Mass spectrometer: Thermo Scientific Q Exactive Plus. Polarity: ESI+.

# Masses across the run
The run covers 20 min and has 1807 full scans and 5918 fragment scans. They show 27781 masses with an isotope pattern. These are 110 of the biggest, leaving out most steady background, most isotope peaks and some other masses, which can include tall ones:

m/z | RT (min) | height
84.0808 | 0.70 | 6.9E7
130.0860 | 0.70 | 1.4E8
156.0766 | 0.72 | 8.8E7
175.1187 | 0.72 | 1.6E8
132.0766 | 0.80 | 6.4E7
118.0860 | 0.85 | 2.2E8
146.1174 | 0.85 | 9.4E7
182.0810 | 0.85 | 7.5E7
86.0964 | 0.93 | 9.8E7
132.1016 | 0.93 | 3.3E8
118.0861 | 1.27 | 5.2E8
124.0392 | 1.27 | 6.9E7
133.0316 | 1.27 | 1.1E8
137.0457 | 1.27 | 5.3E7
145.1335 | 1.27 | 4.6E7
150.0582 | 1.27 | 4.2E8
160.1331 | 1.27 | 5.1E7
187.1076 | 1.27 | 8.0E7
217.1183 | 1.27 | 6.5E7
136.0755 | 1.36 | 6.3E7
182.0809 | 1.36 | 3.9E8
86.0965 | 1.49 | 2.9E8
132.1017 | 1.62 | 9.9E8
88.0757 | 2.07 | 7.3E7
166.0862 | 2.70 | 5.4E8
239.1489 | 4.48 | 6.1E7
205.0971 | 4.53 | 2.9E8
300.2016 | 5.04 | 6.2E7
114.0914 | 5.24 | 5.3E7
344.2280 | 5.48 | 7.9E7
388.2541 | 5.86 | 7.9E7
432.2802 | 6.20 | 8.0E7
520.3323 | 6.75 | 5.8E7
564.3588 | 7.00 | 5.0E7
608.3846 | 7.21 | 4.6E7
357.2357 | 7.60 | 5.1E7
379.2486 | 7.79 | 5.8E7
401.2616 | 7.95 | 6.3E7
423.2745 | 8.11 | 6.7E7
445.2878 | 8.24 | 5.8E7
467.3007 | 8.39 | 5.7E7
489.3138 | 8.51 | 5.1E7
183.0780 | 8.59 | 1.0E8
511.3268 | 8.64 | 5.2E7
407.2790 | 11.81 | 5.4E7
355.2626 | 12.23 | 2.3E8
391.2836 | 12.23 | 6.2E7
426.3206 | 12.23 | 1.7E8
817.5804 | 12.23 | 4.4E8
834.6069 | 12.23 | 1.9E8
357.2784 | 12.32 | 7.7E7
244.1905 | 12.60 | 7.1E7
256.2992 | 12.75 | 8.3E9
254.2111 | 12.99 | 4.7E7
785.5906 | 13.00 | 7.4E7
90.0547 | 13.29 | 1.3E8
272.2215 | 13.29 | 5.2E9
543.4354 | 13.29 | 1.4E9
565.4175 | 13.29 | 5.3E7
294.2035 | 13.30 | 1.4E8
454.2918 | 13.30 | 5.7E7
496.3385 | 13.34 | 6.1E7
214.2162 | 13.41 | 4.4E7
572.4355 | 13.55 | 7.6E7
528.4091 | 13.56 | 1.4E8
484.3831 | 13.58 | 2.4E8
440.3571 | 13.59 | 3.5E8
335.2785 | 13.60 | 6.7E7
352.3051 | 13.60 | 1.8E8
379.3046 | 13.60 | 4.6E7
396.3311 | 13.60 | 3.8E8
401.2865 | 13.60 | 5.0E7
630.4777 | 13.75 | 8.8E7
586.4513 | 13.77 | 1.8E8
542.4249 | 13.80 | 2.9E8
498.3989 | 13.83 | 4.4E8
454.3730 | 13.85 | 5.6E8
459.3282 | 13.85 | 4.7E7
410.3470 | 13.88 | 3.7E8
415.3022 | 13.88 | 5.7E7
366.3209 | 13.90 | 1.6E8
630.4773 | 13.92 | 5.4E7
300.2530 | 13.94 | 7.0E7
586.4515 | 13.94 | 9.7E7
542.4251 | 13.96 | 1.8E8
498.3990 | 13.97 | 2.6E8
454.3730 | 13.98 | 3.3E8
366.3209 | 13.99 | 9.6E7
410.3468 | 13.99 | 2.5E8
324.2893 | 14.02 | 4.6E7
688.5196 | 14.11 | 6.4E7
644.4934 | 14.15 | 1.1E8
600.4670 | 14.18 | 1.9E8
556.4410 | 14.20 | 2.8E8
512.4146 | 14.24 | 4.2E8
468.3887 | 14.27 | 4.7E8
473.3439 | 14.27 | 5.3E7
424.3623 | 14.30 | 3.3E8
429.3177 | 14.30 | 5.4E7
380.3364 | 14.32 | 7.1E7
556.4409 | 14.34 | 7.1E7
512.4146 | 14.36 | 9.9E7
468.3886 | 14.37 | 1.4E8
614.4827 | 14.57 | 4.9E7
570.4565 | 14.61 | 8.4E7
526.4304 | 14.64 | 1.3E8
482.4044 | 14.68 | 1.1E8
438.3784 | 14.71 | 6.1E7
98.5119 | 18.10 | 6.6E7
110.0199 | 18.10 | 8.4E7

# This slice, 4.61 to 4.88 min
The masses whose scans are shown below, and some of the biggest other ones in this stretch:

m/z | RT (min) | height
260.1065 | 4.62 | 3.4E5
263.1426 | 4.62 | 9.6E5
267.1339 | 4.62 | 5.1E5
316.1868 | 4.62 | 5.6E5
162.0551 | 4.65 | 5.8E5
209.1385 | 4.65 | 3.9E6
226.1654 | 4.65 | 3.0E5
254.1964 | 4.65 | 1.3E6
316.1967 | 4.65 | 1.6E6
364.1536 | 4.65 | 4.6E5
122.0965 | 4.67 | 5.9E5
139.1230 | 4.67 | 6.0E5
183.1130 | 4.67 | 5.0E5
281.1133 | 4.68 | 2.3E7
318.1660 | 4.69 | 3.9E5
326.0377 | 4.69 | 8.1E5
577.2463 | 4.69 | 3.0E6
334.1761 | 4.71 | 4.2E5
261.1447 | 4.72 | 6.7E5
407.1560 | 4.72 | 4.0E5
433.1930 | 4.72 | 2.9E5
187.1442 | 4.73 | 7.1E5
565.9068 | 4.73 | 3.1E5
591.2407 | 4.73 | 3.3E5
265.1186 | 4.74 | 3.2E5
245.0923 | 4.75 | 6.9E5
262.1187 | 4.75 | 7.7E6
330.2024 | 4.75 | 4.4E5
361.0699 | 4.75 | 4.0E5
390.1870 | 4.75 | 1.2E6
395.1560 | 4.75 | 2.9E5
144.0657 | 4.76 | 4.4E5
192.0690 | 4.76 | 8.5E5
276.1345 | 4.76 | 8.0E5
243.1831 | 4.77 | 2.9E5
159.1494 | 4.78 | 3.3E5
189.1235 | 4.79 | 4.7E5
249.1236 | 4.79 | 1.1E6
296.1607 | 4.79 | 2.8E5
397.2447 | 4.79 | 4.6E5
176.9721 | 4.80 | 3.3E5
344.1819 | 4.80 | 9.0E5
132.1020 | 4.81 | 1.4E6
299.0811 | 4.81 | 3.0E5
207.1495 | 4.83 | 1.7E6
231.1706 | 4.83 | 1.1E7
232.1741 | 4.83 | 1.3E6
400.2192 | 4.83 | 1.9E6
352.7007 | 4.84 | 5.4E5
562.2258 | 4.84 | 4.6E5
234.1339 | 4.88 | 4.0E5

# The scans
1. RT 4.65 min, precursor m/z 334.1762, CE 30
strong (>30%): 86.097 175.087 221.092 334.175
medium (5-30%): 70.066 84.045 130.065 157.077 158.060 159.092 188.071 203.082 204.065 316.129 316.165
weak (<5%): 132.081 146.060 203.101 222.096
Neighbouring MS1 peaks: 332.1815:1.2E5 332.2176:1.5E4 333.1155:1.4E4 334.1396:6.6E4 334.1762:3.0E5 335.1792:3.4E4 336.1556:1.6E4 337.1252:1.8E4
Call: Likely formula C17H23N3O4 ([M+H]+, ion C17H24N3O4+).
Peak assignments: 70.066 C4H8N+; 84.045 C4H6NO+; 86.097 C5H12N+; 130.065 C9H8N+; 132.081 C9H10N+; 146.060 C9H8NO+; 157.077 C10H9N2+; 158.060 C10H8NO+; 159.092 C10H11N2+; 175.087 C10H11N2O+; 188.071 C11H10NO2+; 203.082 C11H11N2O2+; 204.065 C11H10NO3+; 221.092 C11H13N2O3+; 316.165 C17H22N3O3+; 334.175 C17H24N3O4+ precursor
Ranked candidates for C17H23N3O4 [M+H]+: CC(C)CC(N)C(=O)NC(CC1C(=O)Nc2ccccc21)C(=O)O (in silico) (11%); other (89%)

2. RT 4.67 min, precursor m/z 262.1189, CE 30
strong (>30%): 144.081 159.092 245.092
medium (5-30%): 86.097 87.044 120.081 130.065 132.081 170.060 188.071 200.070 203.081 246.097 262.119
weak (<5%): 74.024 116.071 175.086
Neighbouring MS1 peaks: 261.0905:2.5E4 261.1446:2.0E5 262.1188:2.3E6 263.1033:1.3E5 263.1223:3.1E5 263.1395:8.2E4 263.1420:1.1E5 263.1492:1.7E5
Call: Trp-gly, C13H15N3O3, [M+H]+, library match (level 2). SMILES NC(Cc1c[nH]c2ccccc12)C(=O)NCC(=O)O. (Organic acids and derivatives / Carboxylic acids and derivatives).
Peak assignments: 74.024 C2H4NO2+; 130.065 C9H8N+ indolylmethyl (quinolinium); 132.081 C9H10N+ (*Cc1c[nH]c2ccccc12); 144.081 C10H10N+; 159.092 C10H11N2+ tryptophan immonium; 170.060 C11H8NO+; 203.081 C11H11N2O2+; 245.092 C13H13N2O3+; 262.119 C13H16N3O3+ precursor

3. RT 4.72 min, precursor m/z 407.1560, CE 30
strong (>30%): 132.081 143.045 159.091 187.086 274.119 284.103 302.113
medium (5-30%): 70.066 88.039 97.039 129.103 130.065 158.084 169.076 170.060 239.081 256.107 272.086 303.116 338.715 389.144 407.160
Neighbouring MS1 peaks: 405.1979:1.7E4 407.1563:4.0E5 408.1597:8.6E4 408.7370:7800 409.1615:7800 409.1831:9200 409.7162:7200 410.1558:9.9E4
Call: [M+H]+ of C18H22N4O7; probably NC(CC(=O)O)C(=O)NC(Cc1c[nH]c2ccccc12)C(=O)NC(CO)C(=O)O or a near isomer. Class: Polypeptides.
Peak assignments: 70.066 C4H8N+; 88.039 C3H6NO2+; 97.039 C4H5N2O+; 129.103 C6H13N2O+; 130.065 C9H8N+; 132.081 C9H10N+; 143.045 C5H7N2O3+; 158.084 C10H10N2+•; 159.091 C10H11N2+; 169.076 C11H9N2+; 170.060 C11H8NO+; 187.086 C11H11N2O+; 239.081 C14H11N2O2+; 256.107 C14H14N3O2+; 274.119 C14H16N3O3+; 284.103 C15H14N3O3+; 302.113 C15H16N3O4+; 389.144 C18H21N4O6+; 407.160 C18H23N4O7+ precursor

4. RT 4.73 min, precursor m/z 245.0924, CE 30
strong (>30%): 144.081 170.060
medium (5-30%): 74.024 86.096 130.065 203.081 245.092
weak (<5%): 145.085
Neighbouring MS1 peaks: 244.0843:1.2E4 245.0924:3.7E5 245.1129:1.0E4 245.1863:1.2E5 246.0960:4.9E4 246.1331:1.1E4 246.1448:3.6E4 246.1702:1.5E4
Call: Elutes with scan 2, and together they fit one molecule, C13H15N3O3, as [M+H]+ there and [M+H-NH3]+ here. That would make the ion C13H13N2O3+.
Peak assignments: 74.024 C2H4NO2+; 130.065 C9H8N+; 144.081 C10H10N+; 170.060 C11H8NO+; 203.081 C11H11N2O2+; 245.092 C13H13N2O3+ precursor

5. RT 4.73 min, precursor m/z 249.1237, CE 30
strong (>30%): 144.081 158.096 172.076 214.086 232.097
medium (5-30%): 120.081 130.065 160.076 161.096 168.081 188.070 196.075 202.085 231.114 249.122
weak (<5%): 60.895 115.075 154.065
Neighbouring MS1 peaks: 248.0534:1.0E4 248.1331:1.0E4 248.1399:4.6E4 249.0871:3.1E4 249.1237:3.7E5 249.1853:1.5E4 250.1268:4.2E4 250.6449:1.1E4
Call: Likely formula C13H16N2O3 ([M+H]+, ion C13H17N2O3+).
Peak assignments: 115.075 C6H11O2+; 120.081 C8H10N+; 130.065 C9H8N+; 144.081 C10H10N+; 154.065 C11H8N+; 158.096 C11H12N+; 160.076 C10H10NO+; 161.096 C11H13O+; 168.081 C12H10N+; 172.076 C11H10NO+; 188.070 C11H10NO2+; 196.075 C13H10NO+; 202.085 C12H12NO2+; 214.086 C13H12NO2+; 231.114 C13H15N2O2+; 232.097 C13H14NO3+; 249.122 C13H17N2O3+ precursor
Ranked candidates for C13H16N2O3 [M+H]+: 2-amino-3-[2-(2-hydroxyethyl)-1H-indol-3-yl]propanoic acid, NC(Cc1c(CCO)[nH]c2ccccc12)C(=O)O (19%); NC(CC12OCCC1Nc1ccccc12)C(=O)O (3%); NC(CC12CCOC1Nc1ccccc12)C(=O)O (3%); other (75%)

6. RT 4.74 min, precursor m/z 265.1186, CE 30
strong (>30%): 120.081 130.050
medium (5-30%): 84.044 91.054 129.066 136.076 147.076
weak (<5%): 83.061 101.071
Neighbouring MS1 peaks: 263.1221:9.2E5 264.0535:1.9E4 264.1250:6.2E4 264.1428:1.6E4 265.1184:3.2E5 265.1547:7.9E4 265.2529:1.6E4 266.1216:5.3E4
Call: [M+H]+ of Phenylacetylglutamine (C13H16N2O4); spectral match. NC(=O)CCC(NC(=O)Cc1ccccc1)C(=O)O. (Carboxylic acids and derivatives).
Peak assignments: 83.061 C4H7N2+; 84.044 C4H6NO+; 91.054 C7H7+ benzyl/tropylium; 101.071 C4H9N2O+; 129.066 C5H9N2O2+; 130.050 C5H8NO3+ (*C(CCC(N)=O)C(=O)O); 136.076 C8H10NO+ (*NC(=O)Cc1ccccc1); 147.076 C5H11N2O3+ (*NC(CCC(N)=O)C(=O)O)

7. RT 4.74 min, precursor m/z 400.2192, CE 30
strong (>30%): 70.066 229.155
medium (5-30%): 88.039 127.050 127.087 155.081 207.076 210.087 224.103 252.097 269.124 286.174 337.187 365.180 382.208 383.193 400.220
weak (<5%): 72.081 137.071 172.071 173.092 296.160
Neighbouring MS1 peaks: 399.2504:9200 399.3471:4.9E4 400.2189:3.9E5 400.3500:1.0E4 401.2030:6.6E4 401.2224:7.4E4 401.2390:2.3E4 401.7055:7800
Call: Likely formula C17H29N5O6 ([M+H]+, ion C17H30N5O6+).
Peak assignments: 70.066 C4H8N+; 72.081 C4H10N+; 88.039 C3H6NO2+; 127.050 C5H7N2O2+; 127.087 C6H11N2O+; 137.071 C7H9N2O+; 155.081 C7H11N2O2+; 172.071 C6H10N3O3+; 173.092 C7H13N2O3+; 207.076 C10H11N2O3+; 210.087 C9H12N3O3+; 224.103 C10H14N3O3+; 229.155 C11H21N2O3+; 252.097 C11H14N3O4+; 269.124 C11H17N4O4+; 296.160 C14H22N3O4+; 337.187 C16H25N4O4+; 382.208 C17H28N5O5+; 383.193 C17H27N4O6+; 400.220 C17H30N5O6+ precursor

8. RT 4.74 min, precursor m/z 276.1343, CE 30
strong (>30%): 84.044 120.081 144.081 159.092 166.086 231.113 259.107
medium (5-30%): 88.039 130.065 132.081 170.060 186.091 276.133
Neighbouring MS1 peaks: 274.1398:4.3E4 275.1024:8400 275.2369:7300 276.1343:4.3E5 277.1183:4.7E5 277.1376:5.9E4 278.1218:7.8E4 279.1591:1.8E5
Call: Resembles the [M+H]+ spectrum of Trp-Phe (NC(Cc1c[nH]c2ccccc12)C(=O)NC(Cc1ccccc1)C(=O)O, m/z 352.1656); the precursor differs by -C6H4. Ion C14H18N3O3+, neutral C14H17N3O3. The formula is firmer than the structure.
Peak assignments: 84.044 C4H6NO+; 120.081 C8H10N+; 130.065 C9H8N+; 132.081 C9H10N+; 144.081 C10H10N+; 159.092 C10H11N2+; 166.086 C9H12NO2+; 170.060 C11H8NO+; 231.113 C13H15N2O2+; 259.107 C14H15N2O3+; 276.133 C14H18N3O3+ precursor

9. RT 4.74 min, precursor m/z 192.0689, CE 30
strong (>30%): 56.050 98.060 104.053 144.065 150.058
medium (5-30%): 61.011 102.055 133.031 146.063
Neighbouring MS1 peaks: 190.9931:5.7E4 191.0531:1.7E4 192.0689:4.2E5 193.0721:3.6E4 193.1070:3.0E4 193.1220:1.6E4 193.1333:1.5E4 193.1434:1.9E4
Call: N-acetyl-dl-methionine, C7H13NO3S, [M+H]+, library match (level 2). SMILES C(C)(=O)NC(CCSC)C(=O)O Alternative with the same formula: CCCC(=O)NC(CS)C(=O)O. (Organic acids and derivatives > Carboxylic acids and derivatives).
Peak assignments: 56.050 C3H6N+; 61.011 C2H5S+; 98.060 C5H8NO+; 102.055 C4H8NO2+; 104.053 C4H10NS+; 133.031 C5H9O2S+; 144.065 C6H10NO3+; 146.063 C6H12NOS+; 150.058 C5H12NO2S+

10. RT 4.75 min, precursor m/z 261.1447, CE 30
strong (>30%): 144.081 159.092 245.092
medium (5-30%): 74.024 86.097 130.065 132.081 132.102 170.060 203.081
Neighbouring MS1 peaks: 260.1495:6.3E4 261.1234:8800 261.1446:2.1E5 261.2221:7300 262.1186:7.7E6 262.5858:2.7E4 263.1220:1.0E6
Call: Likely formula C11H20N2O5 ([M+H]+, ion C11H21N2O5+). Class: Carboxylic acids and derivatives.
Peak assignments: 74.024 C2H4NO2+; 86.097 C5H12N+; 130.065 C9H8N+; 132.081 C9H10N+; 132.102 C6H14NO2+; 144.081 C10H10N+; 159.092 C10H11N2+
Ranked candidates for C11H20N2O5 [M+H]+: gamma-Glutamylleucine, CC(C)CC(NC(=O)CCC(N)C(=O)O)C(=O)O (10%); gamma-Glu-Ile, CCC(C)C(NC(=O)CCC(N)C(=O)O)C(=O)O (8%); other (82%)

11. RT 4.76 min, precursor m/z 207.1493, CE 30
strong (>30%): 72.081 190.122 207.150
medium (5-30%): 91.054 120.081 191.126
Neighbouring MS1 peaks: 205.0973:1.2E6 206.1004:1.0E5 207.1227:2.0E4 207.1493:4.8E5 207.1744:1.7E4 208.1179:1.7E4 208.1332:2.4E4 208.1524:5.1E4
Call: Likely formula C12H18N2O ([M+H]+, ion C12H19N2O+). Class: Benzene and substituted derivatives.
Peak assignments: 72.081 C4H10N+; 91.054 C7H7+; 120.081 C8H10N+; 190.122 C12H16NO+; 207.150 C12H19N2O+ precursor
Ranked candidates for C12H18N2O [M+H]+: N-(4-aminobutyl)-2-phenylacetamide, NCCCCNC(=O)Cc1ccccc1 (in silico) (22%); other (78%)

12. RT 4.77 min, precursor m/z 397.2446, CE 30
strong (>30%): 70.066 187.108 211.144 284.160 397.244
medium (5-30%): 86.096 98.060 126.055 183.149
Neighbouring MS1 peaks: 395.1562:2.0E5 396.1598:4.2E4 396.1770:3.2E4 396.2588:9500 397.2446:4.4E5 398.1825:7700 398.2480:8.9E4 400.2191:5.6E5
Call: Likely formula C19H32N4O5 ([M+H]+, ion C19H33N4O5+). Class: Polypeptides.
Peak assignments: 70.066 C4H8N+; 86.096 C5H12N+; 98.060 C5H8NO+; 126.055 C6H8NO2+; 183.149 C10H19N2O+; 187.108 C8H15N2O3+; 211.144 C11H19N2O2+; 284.160 C13H22N3O4+; 397.244 C19H33N4O5+ precursor
Ranked candidates for C19H32N4O5 [M+H]+: CC(C)CC(N)C(=O)N1CCCC1C(=O)N1CCCC1C(=O)NC(C)C(=O)O (in silico) (7%); CCC(C)C(N)C(=O)N1CCCC1C(=O)N1CCCC1C(=O)NC(C)C(=O)O (in silico) (7%); other (86%)

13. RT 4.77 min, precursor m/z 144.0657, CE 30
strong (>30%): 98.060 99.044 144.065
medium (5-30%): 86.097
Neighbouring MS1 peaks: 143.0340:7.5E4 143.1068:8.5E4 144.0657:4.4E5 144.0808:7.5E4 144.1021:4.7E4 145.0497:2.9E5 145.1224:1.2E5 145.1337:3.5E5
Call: Appears at about the same time as scan 9, whose fragments include this mass, so it may be a piece formed before the scan. Going by this scan only: Composition C6H10NO3+; not identified further. Possibly formed in the source.
Peak assignments: 98.060 C5H8NO+; 99.044 C5H7O2+; 144.065 C6H10NO3+ precursor

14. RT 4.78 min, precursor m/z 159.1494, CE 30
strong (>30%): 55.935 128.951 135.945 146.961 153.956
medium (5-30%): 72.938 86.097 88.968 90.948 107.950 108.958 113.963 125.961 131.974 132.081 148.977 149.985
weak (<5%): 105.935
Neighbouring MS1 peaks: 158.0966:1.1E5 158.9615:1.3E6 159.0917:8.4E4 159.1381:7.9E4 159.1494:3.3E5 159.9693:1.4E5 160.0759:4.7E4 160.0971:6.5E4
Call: Likely inorganic or metal-containing ion. The spectrum may be mixed.

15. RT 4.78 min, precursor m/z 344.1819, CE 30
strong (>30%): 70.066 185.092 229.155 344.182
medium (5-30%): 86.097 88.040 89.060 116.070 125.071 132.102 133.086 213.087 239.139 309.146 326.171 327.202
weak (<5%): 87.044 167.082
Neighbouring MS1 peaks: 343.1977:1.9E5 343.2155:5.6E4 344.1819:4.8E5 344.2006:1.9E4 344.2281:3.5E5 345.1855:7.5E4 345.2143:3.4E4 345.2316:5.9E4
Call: Tentatively Asp-Pro-Ile, CCC(C)C(NC(=O)C1CCCN1C(=O)C(N)CC(=O)O)C(=O)O or a related isomer (C15H25N3O6, [M+H]+).
Peak assignments: 70.066 C4H8N+; 86.097 C5H12N+; 87.044 C4H7O2+; 88.040 C3H6NO2+; 89.060 C4H9O2+; 116.070 C5H10NO2+; 125.071 C6H9N2O+; 132.102 C6H14NO2+; 133.086 C6H13O3+; 167.082 C8H11N2O2+; 185.092 C8H13N2O3+; 213.087 C9H13N2O4+; 229.155 C11H21N2O3+; 239.139 C12H19N2O3+; 326.171 C15H24N3O5+; 344.182 C15H26N3O6+ precursor
Ranked candidates for C15H25N3O6 [M+H]+: Asp-Pro-Ile, CCC(C)C(NC(=O)C1CCCN1C(=O)C(N)CC(=O)O)C(=O)O (24%); Asp-Pro-Leu, CC(C)CC(NC(=O)C1CCCN1C(=O)C(N)CC(=O)O)C(=O)O (16%); other (60%)

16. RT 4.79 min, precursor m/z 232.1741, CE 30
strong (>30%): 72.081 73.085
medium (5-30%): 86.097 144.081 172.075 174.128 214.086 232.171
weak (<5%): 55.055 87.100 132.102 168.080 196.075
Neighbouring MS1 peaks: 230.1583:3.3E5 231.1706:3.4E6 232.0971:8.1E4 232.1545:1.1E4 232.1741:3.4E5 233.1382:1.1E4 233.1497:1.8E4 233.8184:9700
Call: Composition C11H23N2O3+; not identified further. The selected precursor is its M+1 isotope peak.

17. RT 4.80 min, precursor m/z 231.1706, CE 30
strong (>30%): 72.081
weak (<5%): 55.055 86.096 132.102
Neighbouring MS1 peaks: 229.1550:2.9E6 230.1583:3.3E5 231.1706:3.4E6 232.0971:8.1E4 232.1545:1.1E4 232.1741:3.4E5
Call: Likely formula C11H22N2O3 ([M+H]+, ion C11H23N2O3+). Class: Carboxylic acids and derivatives.
Peak assignments: 55.055 C4H7+; 72.081 C4H10N+; 86.096 C5H12N+; 132.102 C6H14NO2+
Ranked candidates for C11H22N2O3 [M+H]+: Valylleucine, CC(C)CC(NC(=O)C(N)C(C)C)C(=O)O (8%); ValylIsoleucine, CCC(C)C(NC(=O)C(N)C(C)C)C(=O)O (5%); other (87%)

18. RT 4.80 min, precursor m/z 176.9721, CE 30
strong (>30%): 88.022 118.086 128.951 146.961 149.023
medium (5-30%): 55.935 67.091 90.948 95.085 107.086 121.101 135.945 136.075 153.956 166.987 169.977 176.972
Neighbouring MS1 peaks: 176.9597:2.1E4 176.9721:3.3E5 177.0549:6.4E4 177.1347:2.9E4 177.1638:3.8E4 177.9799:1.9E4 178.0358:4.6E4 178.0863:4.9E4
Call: Likely inorganic or metal-containing ion.

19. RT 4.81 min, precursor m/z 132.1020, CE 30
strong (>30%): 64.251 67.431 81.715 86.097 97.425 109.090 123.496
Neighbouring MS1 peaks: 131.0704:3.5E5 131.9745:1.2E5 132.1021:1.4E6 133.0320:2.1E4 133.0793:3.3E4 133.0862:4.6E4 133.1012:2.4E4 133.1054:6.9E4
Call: Composition C6H14NO2+; not identified further. A better scan would help confirm this. Much of the strong signal is not assigned to this ion.

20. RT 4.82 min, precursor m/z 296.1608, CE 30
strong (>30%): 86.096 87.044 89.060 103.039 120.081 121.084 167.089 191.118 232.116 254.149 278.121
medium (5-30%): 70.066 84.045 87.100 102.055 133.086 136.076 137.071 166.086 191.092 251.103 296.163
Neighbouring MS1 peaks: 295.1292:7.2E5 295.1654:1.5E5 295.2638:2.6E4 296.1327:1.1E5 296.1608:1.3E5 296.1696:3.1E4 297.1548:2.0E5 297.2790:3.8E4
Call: Best ion formula, uncertain: C14H22N3O4+. This ion alone may not settle the call. The spectrum may be mixed.
Peak assignments: 70.066 C4H8N+; 84.045 C4H6NO+; 86.096 C5H12N+; 87.044 C4H7O2+; 102.055 C4H8NO2+; 103.039 C4H7O3+; 120.081 C8H10N+; 136.076 C8H10NO+; 137.071 C7H9N2O+; 166.086 C9H12NO2+; 191.118 C11H15N2O+; 251.103 C12H15N2O4+; 254.149 C12H20N3O3+; 296.163 C14H22N3O4+ precursor

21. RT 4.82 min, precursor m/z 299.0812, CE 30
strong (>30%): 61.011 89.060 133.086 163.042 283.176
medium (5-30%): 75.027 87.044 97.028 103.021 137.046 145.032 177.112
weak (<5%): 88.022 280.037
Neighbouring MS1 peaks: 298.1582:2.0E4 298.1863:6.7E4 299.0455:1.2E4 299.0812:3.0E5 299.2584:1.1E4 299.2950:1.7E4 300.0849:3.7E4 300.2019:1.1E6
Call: [M+H]+ of C11H14N4O4S; best candidate, uncertain: 5'-Methylthioinosine, CSCC1OC(n2cnc3c(=O)[nH]cnc32)C(O)C1O. Class: 5'-deoxyribonucleosides.
Peak assignments: 61.011 C2H5S+; 75.027 C3H7S+; 87.044 C4H7O2+; 88.022 C3H6NS+; 89.060 C4H9O2+; 97.028 C5H5O2+; 103.021 C4H7OS+; 137.046 C5H5N4O+; 145.032 C6H9O2S+; 163.042 C6H11O3S+
Ranked candidates for C11H14N4O4S [M+H]+: 5'-Methylthioinosine, CSCC1OC(n2cnc3c(=O)[nH]cnc32)C(O)C1O (65%); CSC1OC(Cn2cnc3c(=O)[nH]cnc32)C(O)C1O (5%); other (30%)

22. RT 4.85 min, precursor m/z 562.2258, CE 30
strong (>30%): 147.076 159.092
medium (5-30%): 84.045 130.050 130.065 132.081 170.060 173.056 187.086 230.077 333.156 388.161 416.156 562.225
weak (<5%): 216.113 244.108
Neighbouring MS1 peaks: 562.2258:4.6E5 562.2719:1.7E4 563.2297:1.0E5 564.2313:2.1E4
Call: Best ion formula, uncertain: C24H32N7O9+. Class: Polypeptides.
Peak assignments: 84.045 C4H6NO+; 130.050 C5H8NO3+; 130.065 C9H8N+; 132.081 C9H10N+; 147.076 C5H11N2O3+; 159.092 C10H11N2+; 170.060 C11H8NO+; 173.056 C6H9N2O4+; 187.086 C11H11N2O+; 216.113 C12H14N3O+; 230.077 C8H12N3O5+; 244.108 C13H14N3O2+; 333.156 C16H21N4O4+; 416.156 C19H22N5O6+; 562.225 C24H32N7O9+ precursor

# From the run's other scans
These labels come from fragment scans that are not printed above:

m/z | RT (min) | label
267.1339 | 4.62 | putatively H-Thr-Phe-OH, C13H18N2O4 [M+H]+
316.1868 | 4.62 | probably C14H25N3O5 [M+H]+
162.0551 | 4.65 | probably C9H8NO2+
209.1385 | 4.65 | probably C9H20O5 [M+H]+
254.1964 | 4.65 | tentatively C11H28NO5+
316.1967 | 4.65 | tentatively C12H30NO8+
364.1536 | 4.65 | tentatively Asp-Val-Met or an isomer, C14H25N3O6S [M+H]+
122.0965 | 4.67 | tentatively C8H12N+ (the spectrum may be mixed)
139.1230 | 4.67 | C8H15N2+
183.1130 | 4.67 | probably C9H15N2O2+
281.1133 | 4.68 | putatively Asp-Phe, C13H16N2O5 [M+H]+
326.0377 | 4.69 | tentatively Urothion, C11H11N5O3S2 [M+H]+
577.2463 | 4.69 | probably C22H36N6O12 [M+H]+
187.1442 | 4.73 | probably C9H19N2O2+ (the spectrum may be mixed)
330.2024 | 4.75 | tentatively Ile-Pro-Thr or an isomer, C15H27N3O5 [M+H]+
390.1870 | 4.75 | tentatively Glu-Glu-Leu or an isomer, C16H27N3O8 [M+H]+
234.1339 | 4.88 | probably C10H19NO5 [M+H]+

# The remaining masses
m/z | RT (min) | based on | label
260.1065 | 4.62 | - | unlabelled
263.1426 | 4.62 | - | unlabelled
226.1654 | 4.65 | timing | probably [M+NH4]+ of the molecule that gives 209.1385 (C9H20O5)
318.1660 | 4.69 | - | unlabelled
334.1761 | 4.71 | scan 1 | probably C17H23N3O4 [M+H]+
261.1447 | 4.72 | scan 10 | probably C11H20N2O5 [M+H]+
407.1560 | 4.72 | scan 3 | likely NC(CC(=O)O)C(=O)NC(Cc1c[nH]c2ccccc12)C(=O)NC(CO)C(=O)O or an isomer, C18H22N4O7 [M+H]+
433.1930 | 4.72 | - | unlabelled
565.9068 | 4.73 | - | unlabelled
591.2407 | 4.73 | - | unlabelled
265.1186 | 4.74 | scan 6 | putatively Phenylacetylglutamine, C13H16N2O4 [M+H]+
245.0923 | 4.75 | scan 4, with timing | probably [M+H-NH3]+ of the molecule that gives 262.1187 (putatively Trp-gly)
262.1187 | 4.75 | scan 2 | putatively Trp-gly, C13H15N3O3 [M+H]+
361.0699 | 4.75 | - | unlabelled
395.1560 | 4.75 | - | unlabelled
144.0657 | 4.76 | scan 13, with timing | C6H10NO3+, probably an in-source fragment of the molecule that gives 192.0690 (putatively N-acetyl-dl-methionine or an isomer)
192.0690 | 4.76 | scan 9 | putatively N-acetyl-dl-methionine or an isomer, C7H13NO3S [M+H]+
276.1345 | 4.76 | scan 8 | probably C14H17N3O3 [M+H]+
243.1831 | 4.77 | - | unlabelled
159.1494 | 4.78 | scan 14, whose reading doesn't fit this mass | unlabelled
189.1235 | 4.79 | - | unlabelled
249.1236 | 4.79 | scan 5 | probably C13H16N2O3 [M+H]+
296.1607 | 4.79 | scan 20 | tentatively C14H22N3O4+ (the spectrum may be mixed)
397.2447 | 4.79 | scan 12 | probably C19H32N4O5 [M+H]+
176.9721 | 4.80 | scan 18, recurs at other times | probably an inorganic or metal-containing ion (perhaps background, or a peak's tail)
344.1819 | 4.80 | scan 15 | tentatively Asp-Pro-Ile or an isomer, C15H25N3O6 [M+H]+
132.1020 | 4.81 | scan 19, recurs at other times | probably C6H14NO2+ (the spectrum may be mixed) (perhaps background, or a peak's tail)
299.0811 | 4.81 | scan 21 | tentatively 5'-Methylthioinosine, C11H14N4O4S [M+H]+
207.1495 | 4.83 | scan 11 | probably C12H18N2O [M+H]+
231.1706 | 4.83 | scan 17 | probably C11H22N2O3 [M+H]+
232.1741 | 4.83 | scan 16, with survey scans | probably an isotope peak of 231.1706
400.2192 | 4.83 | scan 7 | probably C17H29N5O6 [M+H]+
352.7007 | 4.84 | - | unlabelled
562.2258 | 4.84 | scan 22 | tentatively C24H32N7O9+

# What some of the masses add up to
- At 4.65 min, 2 masses probably come from one molecule, C9H20O5: 209.1385 [M+H]+ and 226.1654 [M+NH4]+.
- At 4.75 min, 2 masses probably come from one molecule, putatively Trp-gly (C13H15N3O3): 262.1187 [M+H]+ and 245.0923 [M+H-NH3]+.
- At 4.76 min, 2 masses probably come from one molecule, putatively N-acetyl-dl-methionine or an isomer (C7H13NO3S): 192.0690 [M+H]+ and 144.0657 fragment.